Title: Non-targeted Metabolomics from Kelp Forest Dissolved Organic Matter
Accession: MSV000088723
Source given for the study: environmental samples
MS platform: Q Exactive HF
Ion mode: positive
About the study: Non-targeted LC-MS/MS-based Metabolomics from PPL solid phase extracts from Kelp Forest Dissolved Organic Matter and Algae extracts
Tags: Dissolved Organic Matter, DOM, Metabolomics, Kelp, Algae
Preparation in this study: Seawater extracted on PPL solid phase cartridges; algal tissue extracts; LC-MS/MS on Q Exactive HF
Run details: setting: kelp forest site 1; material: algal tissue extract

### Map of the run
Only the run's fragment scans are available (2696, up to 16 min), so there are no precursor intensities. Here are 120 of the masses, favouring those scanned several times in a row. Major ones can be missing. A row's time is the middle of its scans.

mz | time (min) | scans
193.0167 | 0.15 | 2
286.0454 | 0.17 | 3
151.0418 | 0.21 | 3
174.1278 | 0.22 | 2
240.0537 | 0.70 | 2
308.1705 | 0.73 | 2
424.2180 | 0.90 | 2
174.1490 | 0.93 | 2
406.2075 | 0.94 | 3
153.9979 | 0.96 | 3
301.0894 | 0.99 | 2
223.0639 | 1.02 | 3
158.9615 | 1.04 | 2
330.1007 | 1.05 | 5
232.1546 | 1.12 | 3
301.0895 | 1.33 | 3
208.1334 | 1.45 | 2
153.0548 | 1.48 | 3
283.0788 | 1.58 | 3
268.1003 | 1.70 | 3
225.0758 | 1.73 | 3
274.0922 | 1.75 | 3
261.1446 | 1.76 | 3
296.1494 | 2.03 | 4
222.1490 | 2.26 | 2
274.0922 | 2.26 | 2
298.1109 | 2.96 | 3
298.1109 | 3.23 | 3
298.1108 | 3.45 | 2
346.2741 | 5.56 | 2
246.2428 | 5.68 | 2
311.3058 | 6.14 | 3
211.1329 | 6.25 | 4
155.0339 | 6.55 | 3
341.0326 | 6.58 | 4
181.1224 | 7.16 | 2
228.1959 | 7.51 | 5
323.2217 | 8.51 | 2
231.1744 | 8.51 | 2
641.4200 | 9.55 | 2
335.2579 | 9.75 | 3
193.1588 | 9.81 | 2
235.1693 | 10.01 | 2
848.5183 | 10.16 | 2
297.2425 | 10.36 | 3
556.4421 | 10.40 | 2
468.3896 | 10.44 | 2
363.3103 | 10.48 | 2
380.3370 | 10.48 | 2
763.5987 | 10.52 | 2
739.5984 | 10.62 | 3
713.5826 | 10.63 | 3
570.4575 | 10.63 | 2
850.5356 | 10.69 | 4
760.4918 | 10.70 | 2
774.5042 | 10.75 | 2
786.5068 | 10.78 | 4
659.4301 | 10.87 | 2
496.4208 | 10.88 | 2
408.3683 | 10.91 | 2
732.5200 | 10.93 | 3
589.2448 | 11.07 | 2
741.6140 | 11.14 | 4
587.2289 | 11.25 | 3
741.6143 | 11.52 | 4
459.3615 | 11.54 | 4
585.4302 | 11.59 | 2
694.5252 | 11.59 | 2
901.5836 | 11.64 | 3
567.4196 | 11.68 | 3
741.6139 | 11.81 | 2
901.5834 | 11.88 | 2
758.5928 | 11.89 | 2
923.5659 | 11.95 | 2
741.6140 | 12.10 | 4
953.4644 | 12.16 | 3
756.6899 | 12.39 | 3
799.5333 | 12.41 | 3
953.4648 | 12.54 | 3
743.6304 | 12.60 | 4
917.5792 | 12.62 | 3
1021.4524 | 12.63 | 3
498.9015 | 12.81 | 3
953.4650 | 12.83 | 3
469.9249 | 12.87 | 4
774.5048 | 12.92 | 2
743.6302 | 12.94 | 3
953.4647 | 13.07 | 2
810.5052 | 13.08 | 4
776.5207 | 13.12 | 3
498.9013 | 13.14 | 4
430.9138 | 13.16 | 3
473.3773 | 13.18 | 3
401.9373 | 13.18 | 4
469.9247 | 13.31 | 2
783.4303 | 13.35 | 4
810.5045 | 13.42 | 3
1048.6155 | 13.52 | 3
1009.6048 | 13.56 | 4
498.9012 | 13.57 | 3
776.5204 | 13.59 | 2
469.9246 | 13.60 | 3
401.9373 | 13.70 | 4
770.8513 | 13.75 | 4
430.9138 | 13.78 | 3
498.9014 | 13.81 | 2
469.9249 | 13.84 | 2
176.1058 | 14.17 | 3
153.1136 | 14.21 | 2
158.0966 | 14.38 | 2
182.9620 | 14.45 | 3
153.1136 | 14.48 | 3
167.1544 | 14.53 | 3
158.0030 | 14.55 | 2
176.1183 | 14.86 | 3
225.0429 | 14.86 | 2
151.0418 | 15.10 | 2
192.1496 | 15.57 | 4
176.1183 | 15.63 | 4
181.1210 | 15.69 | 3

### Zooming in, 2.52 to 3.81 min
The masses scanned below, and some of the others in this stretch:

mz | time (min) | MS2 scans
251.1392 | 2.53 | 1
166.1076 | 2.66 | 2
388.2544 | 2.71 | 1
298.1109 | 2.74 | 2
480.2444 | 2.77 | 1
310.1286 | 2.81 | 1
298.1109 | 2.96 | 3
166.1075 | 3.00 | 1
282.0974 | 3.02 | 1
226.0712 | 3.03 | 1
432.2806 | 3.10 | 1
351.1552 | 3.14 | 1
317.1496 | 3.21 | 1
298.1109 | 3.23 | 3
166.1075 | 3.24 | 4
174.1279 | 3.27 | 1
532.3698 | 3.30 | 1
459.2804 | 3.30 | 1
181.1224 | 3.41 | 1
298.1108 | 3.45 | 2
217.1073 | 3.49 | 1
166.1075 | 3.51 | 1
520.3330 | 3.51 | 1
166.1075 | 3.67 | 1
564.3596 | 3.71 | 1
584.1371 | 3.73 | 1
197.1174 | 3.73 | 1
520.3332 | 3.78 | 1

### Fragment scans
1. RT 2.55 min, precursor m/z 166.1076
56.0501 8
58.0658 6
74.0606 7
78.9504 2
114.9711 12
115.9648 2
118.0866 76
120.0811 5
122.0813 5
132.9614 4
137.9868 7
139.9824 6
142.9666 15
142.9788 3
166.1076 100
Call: Ion formula C6H16NO4+; adduct and structure open.
Candidates for C6H15NO4 [M+H]+, with the chance of each:
2-hydroxy-N,N-bis(2-hydroxyethyl)ethanamine oxide, [O-][N+](CCO)(CCO)CCO 45%
something else 55%
Peak formulas, by exact mass:
m/z 166.1076 C6H16NO4+ precursor
m/z 122.0813 C4H12NO3+ loss of C2H4O
m/z 118.0866 C5H12NO2+ loss of CH4O2
m/z 74.0606 C3H8NO+ loss of C3H8O3
m/z 58.0658 C3H8N+
m/z 56.0501 C3H6N+

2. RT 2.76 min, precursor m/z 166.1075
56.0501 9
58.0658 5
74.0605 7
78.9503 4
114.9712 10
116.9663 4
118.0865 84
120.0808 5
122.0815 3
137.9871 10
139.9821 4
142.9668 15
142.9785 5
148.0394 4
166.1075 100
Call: Ion formula C6H16NO4+; adduct and structure open.
Candidates for C6H15NO4 [M+H]+, with the chance of each:
2-hydroxy-N,N-bis(2-hydroxyethyl)ethanamine oxide, [O-][N+](CCO)(CCO)CCO 45%
something else 55%
Peak formulas, by exact mass:
m/z 166.1075 C6H16NO4+ precursor
m/z 118.0865 C5H12NO2+ loss of CH4O2
m/z 74.0605 C3H8NO+ loss of C3H8O3
m/z 58.0658 C3H8N+
m/z 56.0501 C3H6N+

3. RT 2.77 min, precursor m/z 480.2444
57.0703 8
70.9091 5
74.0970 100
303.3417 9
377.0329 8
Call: Low-mass fragments fit 74.0970 C4H12N+, 57.0703 C4H9+. Candidate ion formulas, none certain: C21H38NO11+, score 0.55.

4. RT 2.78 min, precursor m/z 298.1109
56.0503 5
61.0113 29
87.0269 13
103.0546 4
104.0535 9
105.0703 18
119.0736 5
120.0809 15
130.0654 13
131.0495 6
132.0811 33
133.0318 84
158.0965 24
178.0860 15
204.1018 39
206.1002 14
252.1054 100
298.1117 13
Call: Likely CSCCC(NC(Cc1ccccc1)C(=O)O)C(=O)O (C14H19NO4S, [M+H]+). Class: Carboxylic acids and derivatives.
Candidates for C14H19NO4S [M+H]+, with the chance of each:
CSCCC(NC(Cc1ccccc1)C(=O)O)C(=O)O 88%
something else 12%
Peak formulas, by exact mass:
m/z 298.1117 C14H20NO4S+ precursor
m/z 252.1054 C13H18NO2S+ loss of CH2O2
m/z 206.1002 C12H16NS+ loss of C2H4O4
m/z 204.1018 C12H14NO2+ loss of C2H6O2S
m/z 178.0860 C10H12NO2+
m/z 158.0965 C11H12N+
m/z 133.0318 C5H9O2S+ from *C(CCSC)C(=O)O
m/z 132.0811 C9H10N+
m/z 131.0495 C9H7O+
m/z 130.0654 C9H8N+
m/z 120.0809 C8H10N+ phenylalanine immonium
m/z 105.0703 C8H9+
m/z 104.0535 C4H10NS+
m/z 103.0546 C8H7+
m/z 87.0269 C4H7S+
m/z 61.0113 C2H5S+
m/z 56.0503 C3H6N+

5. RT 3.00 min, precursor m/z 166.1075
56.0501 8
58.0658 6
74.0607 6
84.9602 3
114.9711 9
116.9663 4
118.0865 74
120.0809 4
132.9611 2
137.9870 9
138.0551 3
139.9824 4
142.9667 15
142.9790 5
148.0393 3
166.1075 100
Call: Ion formula C6H16NO4+; adduct and structure open.
Candidates for C6H15NO4 [M+H]+, with the chance of each:
2-hydroxy-N,N-bis(2-hydroxyethyl)ethanamine oxide, [O-][N+](CCO)(CCO)CCO 45%
something else 55%
Peak formulas, by exact mass:
m/z 166.1075 C6H16NO4+ precursor
m/z 118.0865 C5H12NO2+ loss of CH4O2
m/z 74.0607 C3H8NO+ loss of C3H8O3
m/z 58.0658 C3H8N+
m/z 56.0501 C3H6N+

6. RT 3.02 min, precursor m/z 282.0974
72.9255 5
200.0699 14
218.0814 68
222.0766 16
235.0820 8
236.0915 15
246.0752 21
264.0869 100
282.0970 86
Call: Ion formula C13H16NO6+; adduct and structure open.
Candidates for C13H15NO6 [M+H]+, with the chance of each:
O=C(O)CCc1cc(O)c2n(c1=O)C(C(=O)O)CCC2 17%
2-[[carboxy(phenyl)methyl]amino]pentanedioic acid, O=C(O)CCC(NC(C(=O)O)c1ccccc1)C(=O)O 7%
something else 76%
Peak formulas, by exact mass:
m/z 282.0970 C13H16NO6+ precursor
m/z 264.0869 C13H14NO5+ loss of H2O
m/z 222.0766 C11H12NO4+ loss of C2H4O2
m/z 218.0814 C12H12NO3+ loss of CH2O2 + H2O

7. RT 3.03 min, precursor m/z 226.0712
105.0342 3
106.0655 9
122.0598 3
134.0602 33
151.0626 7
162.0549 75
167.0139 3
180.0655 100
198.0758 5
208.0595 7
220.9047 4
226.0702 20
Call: Likely formula C10H11NO5 ([M+H]+, ion C10H12NO5+).
Peak formulas, by exact mass:
m/z 226.0702 C10H12NO5+ precursor
m/z 198.0758 C9H12NO4+ loss of CO
m/z 180.0655 C9H10NO3+ loss of CH2O2
m/z 162.0549 C9H8NO2+ loss of CH2O2 + H2O
m/z 134.0602 C8H8NO+ loss of C2H4O4
m/z 106.0655 C7H8N+

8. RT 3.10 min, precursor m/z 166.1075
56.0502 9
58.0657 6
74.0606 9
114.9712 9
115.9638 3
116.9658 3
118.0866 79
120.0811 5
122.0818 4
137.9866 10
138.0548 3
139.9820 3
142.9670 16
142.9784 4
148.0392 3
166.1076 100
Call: Ion formula C6H16NO4+; adduct and structure open.
Candidates for C6H15NO4 [M+H]+, with the chance of each:
2-hydroxy-N,N-bis(2-hydroxyethyl)ethanamine oxide, [O-][N+](CCO)(CCO)CCO 45%
something else 55%
Peak formulas, by exact mass:
m/z 166.1076 C6H16NO4+ precursor
m/z 122.0818 C4H12NO3+ loss of C2H4O
m/z 118.0866 C5H12NO2+ loss of CH4O2
m/z 74.0606 C3H8NO+ loss of C3H8O3
m/z 58.0657 C3H8N+
m/z 56.0502 C3H6N+

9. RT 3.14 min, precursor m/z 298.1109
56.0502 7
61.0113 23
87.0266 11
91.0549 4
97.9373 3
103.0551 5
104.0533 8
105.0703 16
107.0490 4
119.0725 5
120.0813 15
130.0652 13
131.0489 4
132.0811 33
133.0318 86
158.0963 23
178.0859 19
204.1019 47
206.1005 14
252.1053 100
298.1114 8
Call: Likely CSCCC(NC(Cc1ccccc1)C(=O)O)C(=O)O (C14H19NO4S, [M+H]+).
Candidates for C14H19NO4S [M+H]+, with the chance of each:
CSCCC(NC(Cc1ccccc1)C(=O)O)C(=O)O 88%
something else 12%
Peak formulas, by exact mass:
m/z 298.1114 C14H20NO4S+ precursor
m/z 252.1053 C13H18NO2S+ loss of CH2O2
m/z 206.1005 C12H16NS+ loss of C2H4O4
m/z 204.1019 C12H14NO2+ loss of C2H6O2S
m/z 178.0859 C10H12NO2+
m/z 158.0963 C11H12N+
m/z 133.0318 C5H9O2S+ from *C(CCSC)C(=O)O
m/z 132.0811 C9H10N+
m/z 130.0652 C9H8N+
m/z 120.0813 C8H10N+ phenylalanine immonium
m/z 107.0490 C7H7O+
m/z 105.0703 C8H9+
m/z 104.0533 C4H10NS+
m/z 103.0551 C8H7+
m/z 91.0549 C7H7+ benzyl/tropylium
m/z 87.0266 C4H7S+
m/z 61.0113 C2H5S+
m/z 56.0502 C3H6N+

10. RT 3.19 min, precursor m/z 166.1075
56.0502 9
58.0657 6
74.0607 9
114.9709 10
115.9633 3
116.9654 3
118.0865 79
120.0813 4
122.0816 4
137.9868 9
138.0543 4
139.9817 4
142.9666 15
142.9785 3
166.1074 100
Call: Ion formula C6H16NO4+; adduct and structure open.
Candidates for C6H15NO4 [M+H]+, with the chance of each:
2-hydroxy-N,N-bis(2-hydroxyethyl)ethanamine oxide, [O-][N+](CCO)(CCO)CCO 45%
something else 55%
Peak formulas, by exact mass:
m/z 166.1074 C6H16NO4+ precursor
m/z 122.0816 C4H12NO3+ loss of C2H4O
m/z 118.0865 C5H12NO2+ loss of CH4O2
m/z 74.0607 C3H8NO+ loss of C3H8O3
m/z 58.0657 C3H8N+
m/z 56.0502 C3H6N+

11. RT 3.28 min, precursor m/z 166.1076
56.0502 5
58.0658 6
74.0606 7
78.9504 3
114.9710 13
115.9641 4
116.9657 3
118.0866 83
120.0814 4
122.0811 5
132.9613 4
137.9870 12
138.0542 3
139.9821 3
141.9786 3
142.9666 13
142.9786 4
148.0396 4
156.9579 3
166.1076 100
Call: Ion formula C6H16NO4+; adduct and structure open.
Candidates for C6H15NO4 [M+H]+, with the chance of each:
2-hydroxy-N,N-bis(2-hydroxyethyl)ethanamine oxide, [O-][N+](CCO)(CCO)CCO 45%
something else 55%
Peak formulas, by exact mass:
m/z 166.1076 C6H16NO4+ precursor
m/z 122.0811 C4H12NO3+ loss of C2H4O
m/z 118.0866 C5H12NO2+ loss of CH4O2
m/z 74.0606 C3H8NO+ loss of C3H8O3
m/z 58.0658 C3H8N+
m/z 56.0502 C3H6N+

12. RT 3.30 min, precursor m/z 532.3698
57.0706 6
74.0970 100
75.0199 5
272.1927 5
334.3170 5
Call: Low-mass fragments fit 74.0970 C4H12N+, 57.0706 C4H9+.

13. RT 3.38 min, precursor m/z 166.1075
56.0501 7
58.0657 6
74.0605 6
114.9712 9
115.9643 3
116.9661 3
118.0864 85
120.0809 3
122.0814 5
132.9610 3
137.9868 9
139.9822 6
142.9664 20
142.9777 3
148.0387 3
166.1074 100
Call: Ion formula C6H16NO4+; adduct and structure open.
Candidates for C6H15NO4 [M+H]+, with the chance of each:
2-hydroxy-N,N-bis(2-hydroxyethyl)ethanamine oxide, [O-][N+](CCO)(CCO)CCO 45%
something else 55%
Peak formulas, by exact mass:
m/z 166.1074 C6H16NO4+ precursor
m/z 122.0814 C4H12NO3+ loss of C2H4O
m/z 118.0864 C5H12NO2+ loss of CH4O2
m/z 74.0605 C3H8NO+ loss of C3H8O3
m/z 58.0657 C3H8N+
m/z 56.0501 C3H6N+

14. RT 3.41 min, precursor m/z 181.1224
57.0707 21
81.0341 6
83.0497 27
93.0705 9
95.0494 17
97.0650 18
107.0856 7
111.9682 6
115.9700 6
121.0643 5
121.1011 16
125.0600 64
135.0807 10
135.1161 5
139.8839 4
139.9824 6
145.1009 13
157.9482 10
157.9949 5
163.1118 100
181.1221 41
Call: Likely formula C11H16O2 ([M+H]+, ion C11H17O2+).
Candidates for C11H16O2 [M+H]+, with the chance of each:
3-methyl-1-(7-oxabicyclo[2.2.1]heptan-2-yl)but-2-en-1-one, CC(C)=CC(=O)C1CC2CCC1O2 7%
2,2-dimethyl-5,6,7,8-tetrahydro-3H-chromen-4-one, CC1(C)CC(=O)C2=C(CCCC2)O1 6%
CC(C)=CC(=O)CC1CCCC1=O (in silico) 3%
something else 84%
Peak formulas, by exact mass:
m/z 181.1221 C11H17O2+ precursor
m/z 163.1118 C11H15O+ loss of H2O
m/z 145.1009 C11H13+ loss of 2 H2O
m/z 135.0807 C9H11O+ loss of C2H6O
m/z 125.0600 C7H9O2+ loss of C4H8
m/z 121.1011 C9H13+ loss of C2H4O2
m/z 121.0643 C8H9O+ loss of C3H8O
m/z 107.0856 C8H11+ loss of C3H6O2
m/z 97.0650 C6H9O+ loss of C5H8O
m/z 95.0494 C6H7O+ loss of C5H10O
m/z 93.0705 C7H9+ loss of C4H8O2
m/z 83.0497 C5H7O+ loss of C6H10O
m/z 81.0341 C5H5O+
m/z 57.0707 C4H9+

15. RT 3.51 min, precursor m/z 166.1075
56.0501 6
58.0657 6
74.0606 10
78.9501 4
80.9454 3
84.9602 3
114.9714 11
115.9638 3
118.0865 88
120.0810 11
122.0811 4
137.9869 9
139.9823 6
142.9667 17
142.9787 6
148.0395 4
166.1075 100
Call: Ion formula C6H16NO4+; adduct and structure open.
Candidates for C6H15NO4 [M+H]+, with the chance of each:
2-hydroxy-N,N-bis(2-hydroxyethyl)ethanamine oxide, [O-][N+](CCO)(CCO)CCO 45%
something else 55%
Peak formulas, by exact mass:
m/z 166.1075 C6H16NO4+ precursor
m/z 122.0811 C4H12NO3+ loss of C2H4O
m/z 118.0865 C5H12NO2+ loss of CH4O2
m/z 74.0606 C3H8NO+ loss of C3H8O3
m/z 58.0657 C3H8N+
m/z 56.0501 C3H6N+

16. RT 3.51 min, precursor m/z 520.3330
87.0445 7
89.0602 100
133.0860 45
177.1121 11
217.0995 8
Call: [M+NH4]+ of undecaethylene glycol (C22H46O12); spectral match. OCCOCCOCCOCCOCCOCCOCCOCCOCCOCCOCCO.
Peak formulas, by exact mass:
m/z 177.1121 C8H17O4+ from *CCOCCOCCOCCO
m/z 133.0860 C6H13O3+ from *CCOCCOCCO
m/z 89.0602 C4H9O2+ from *CCOCCO
m/z 87.0445 C4H7O2+

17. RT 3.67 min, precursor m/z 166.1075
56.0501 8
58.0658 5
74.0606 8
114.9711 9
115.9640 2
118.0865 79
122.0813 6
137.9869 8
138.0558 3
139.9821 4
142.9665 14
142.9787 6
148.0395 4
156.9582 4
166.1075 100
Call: Ion formula C6H16NO4+; adduct and structure open.
Candidates for C6H15NO4 [M+H]+, with the chance of each:
2-hydroxy-N,N-bis(2-hydroxyethyl)ethanamine oxide, [O-][N+](CCO)(CCO)CCO 45%
something else 55%
Peak formulas, by exact mass:
m/z 166.1075 C6H16NO4+ precursor
m/z 122.0813 C4H12NO3+ loss of C2H4O
m/z 118.0865 C5H12NO2+ loss of CH4O2
m/z 74.0606 C3H8NO+ loss of C3H8O3
m/z 58.0658 C3H8N+
m/z 56.0501 C3H6N+

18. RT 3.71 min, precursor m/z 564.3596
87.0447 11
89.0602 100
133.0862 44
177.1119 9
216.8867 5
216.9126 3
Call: Formula C24H50O13, ion [M+NH4]+. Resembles dodecaethylene glycol (OCCOCCOCCOCCOCCOCCOCCOCCOCCOCCOCCOCCO) but not peak for peak; possibly an isomer.
Peak formulas, by exact mass:
m/z 177.1119 C8H17O4+
m/z 133.0862 C6H13O3+
m/z 89.0602 C4H9O2+
m/z 87.0447 C4H7O2+

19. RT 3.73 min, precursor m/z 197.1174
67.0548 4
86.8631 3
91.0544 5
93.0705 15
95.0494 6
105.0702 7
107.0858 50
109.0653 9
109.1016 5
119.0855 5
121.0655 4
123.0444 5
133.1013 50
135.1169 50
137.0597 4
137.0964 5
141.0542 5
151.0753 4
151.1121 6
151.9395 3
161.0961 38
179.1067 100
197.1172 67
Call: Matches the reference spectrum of Loliolide. Formula C11H16O3, ion [M+H]+, structure CC1(C)CC(O)CC2(C)OC(=O)C=C12.
Peak formulas, by exact mass:
m/z 197.1172 C11H17O3+ precursor
m/z 179.1067 C11H15O2+ loss of H2O
m/z 161.0961 C11H13O+ loss of 2 H2O
m/z 151.1121 C10H15O+ loss of CH2O2
m/z 151.0753 C9H11O2+ loss of C2H6O
m/z 137.0964 C9H13O+ loss of C2H4O2
m/z 137.0597 C8H9O2+ loss of C3H8O
m/z 135.1169 C10H15+ loss of CH2O3
m/z 133.1013 C10H13+ loss of CH2O2 + H2O
m/z 123.0444 C7H7O2+ loss of C4H10O
m/z 121.0655 C8H9O+ loss of C3H8O2
m/z 119.0855 C9H11+ loss of C2H6O3
m/z 109.1016 C8H13+ loss of C3H4O3
m/z 109.0653 C7H9O+ loss of C4H8O2
m/z 107.0858 C8H11+ loss of C3H6O3
m/z 105.0702 C8H9+ loss of C3H8O3
m/z 95.0494 C6H7O+
m/z 93.0705 C7H9+
m/z 91.0544 C7H7+

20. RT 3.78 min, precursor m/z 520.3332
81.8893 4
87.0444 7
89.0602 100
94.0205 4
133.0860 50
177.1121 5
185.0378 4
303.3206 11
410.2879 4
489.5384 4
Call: [M+NH4]+ of C22H46O12: undecaethylene glycol, OCCOCCOCCOCCOCCOCCOCCOCCOCCOCCOCCO.
Candidates for C22H46O12 [M+NH4]+, with the chance of each:
undecaethylene glycol, OCCOCCOCCOCCOCCOCCOCCOCCOCCOCCOCCO 94%
something else 6%
Peak formulas, by exact mass:
m/z 177.1121 C8H17O4+ from *CCOCCOCCOCCO
m/z 133.0860 C6H13O3+ from *CCOCCOCCO
m/z 89.0602 C4H9O2+ from *CCOCCO
m/z 87.0444 C4H7O2+

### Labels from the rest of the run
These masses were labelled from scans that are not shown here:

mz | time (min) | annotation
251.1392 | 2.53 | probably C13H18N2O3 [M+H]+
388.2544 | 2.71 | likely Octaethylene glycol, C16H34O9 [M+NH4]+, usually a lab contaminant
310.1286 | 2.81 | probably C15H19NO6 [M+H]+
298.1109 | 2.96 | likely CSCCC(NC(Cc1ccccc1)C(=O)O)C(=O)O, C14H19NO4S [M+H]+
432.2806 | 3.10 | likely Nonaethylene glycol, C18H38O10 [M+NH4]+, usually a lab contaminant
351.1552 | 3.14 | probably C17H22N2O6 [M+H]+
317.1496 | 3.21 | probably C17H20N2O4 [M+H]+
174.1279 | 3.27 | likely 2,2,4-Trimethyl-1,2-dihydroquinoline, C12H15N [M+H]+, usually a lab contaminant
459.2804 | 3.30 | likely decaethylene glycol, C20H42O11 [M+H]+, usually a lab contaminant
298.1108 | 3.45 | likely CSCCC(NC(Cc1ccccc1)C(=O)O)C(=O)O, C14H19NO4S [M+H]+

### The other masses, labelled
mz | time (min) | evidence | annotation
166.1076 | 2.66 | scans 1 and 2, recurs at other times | C6H16NO4+ (perhaps background, or a peak's tail)
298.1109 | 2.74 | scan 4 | likely CSCCC(NC(Cc1ccccc1)C(=O)O)C(=O)O, C14H19NO4S [M+H]+
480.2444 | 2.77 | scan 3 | no label
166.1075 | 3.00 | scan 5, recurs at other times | C6H16NO4+ (perhaps background, or a peak's tail)
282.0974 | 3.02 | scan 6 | C13H16NO6+
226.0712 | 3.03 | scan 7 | probably C10H11NO5 [M+H]+
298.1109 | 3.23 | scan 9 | likely CSCCC(NC(Cc1ccccc1)C(=O)O)C(=O)O, C14H19NO4S [M+H]+
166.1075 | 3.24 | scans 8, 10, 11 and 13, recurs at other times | C6H16NO4+ (perhaps background, or a peak's tail)
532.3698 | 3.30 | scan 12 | no label
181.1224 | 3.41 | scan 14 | probably C11H16O2 [M+H]+
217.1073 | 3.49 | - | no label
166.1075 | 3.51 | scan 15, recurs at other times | C6H16NO4+ (perhaps background, or a peak's tail)
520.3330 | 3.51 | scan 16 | putatively undecaethylene glycol, C22H46O12 [M+NH4]+, usually a lab contaminant
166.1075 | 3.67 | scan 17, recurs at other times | C6H16NO4+ (perhaps background, or a peak's tail)
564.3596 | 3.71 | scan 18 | tentatively dodecaethylene glycol or an isomer, C24H50O13 [M+NH4]+, usually a lab contaminant
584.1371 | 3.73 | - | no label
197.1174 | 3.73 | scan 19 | putatively Loliolide, C11H16O3 [M+H]+
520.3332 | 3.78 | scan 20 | undecaethylene glycol, C22H46O12 [M+NH4]+, usually a lab contaminant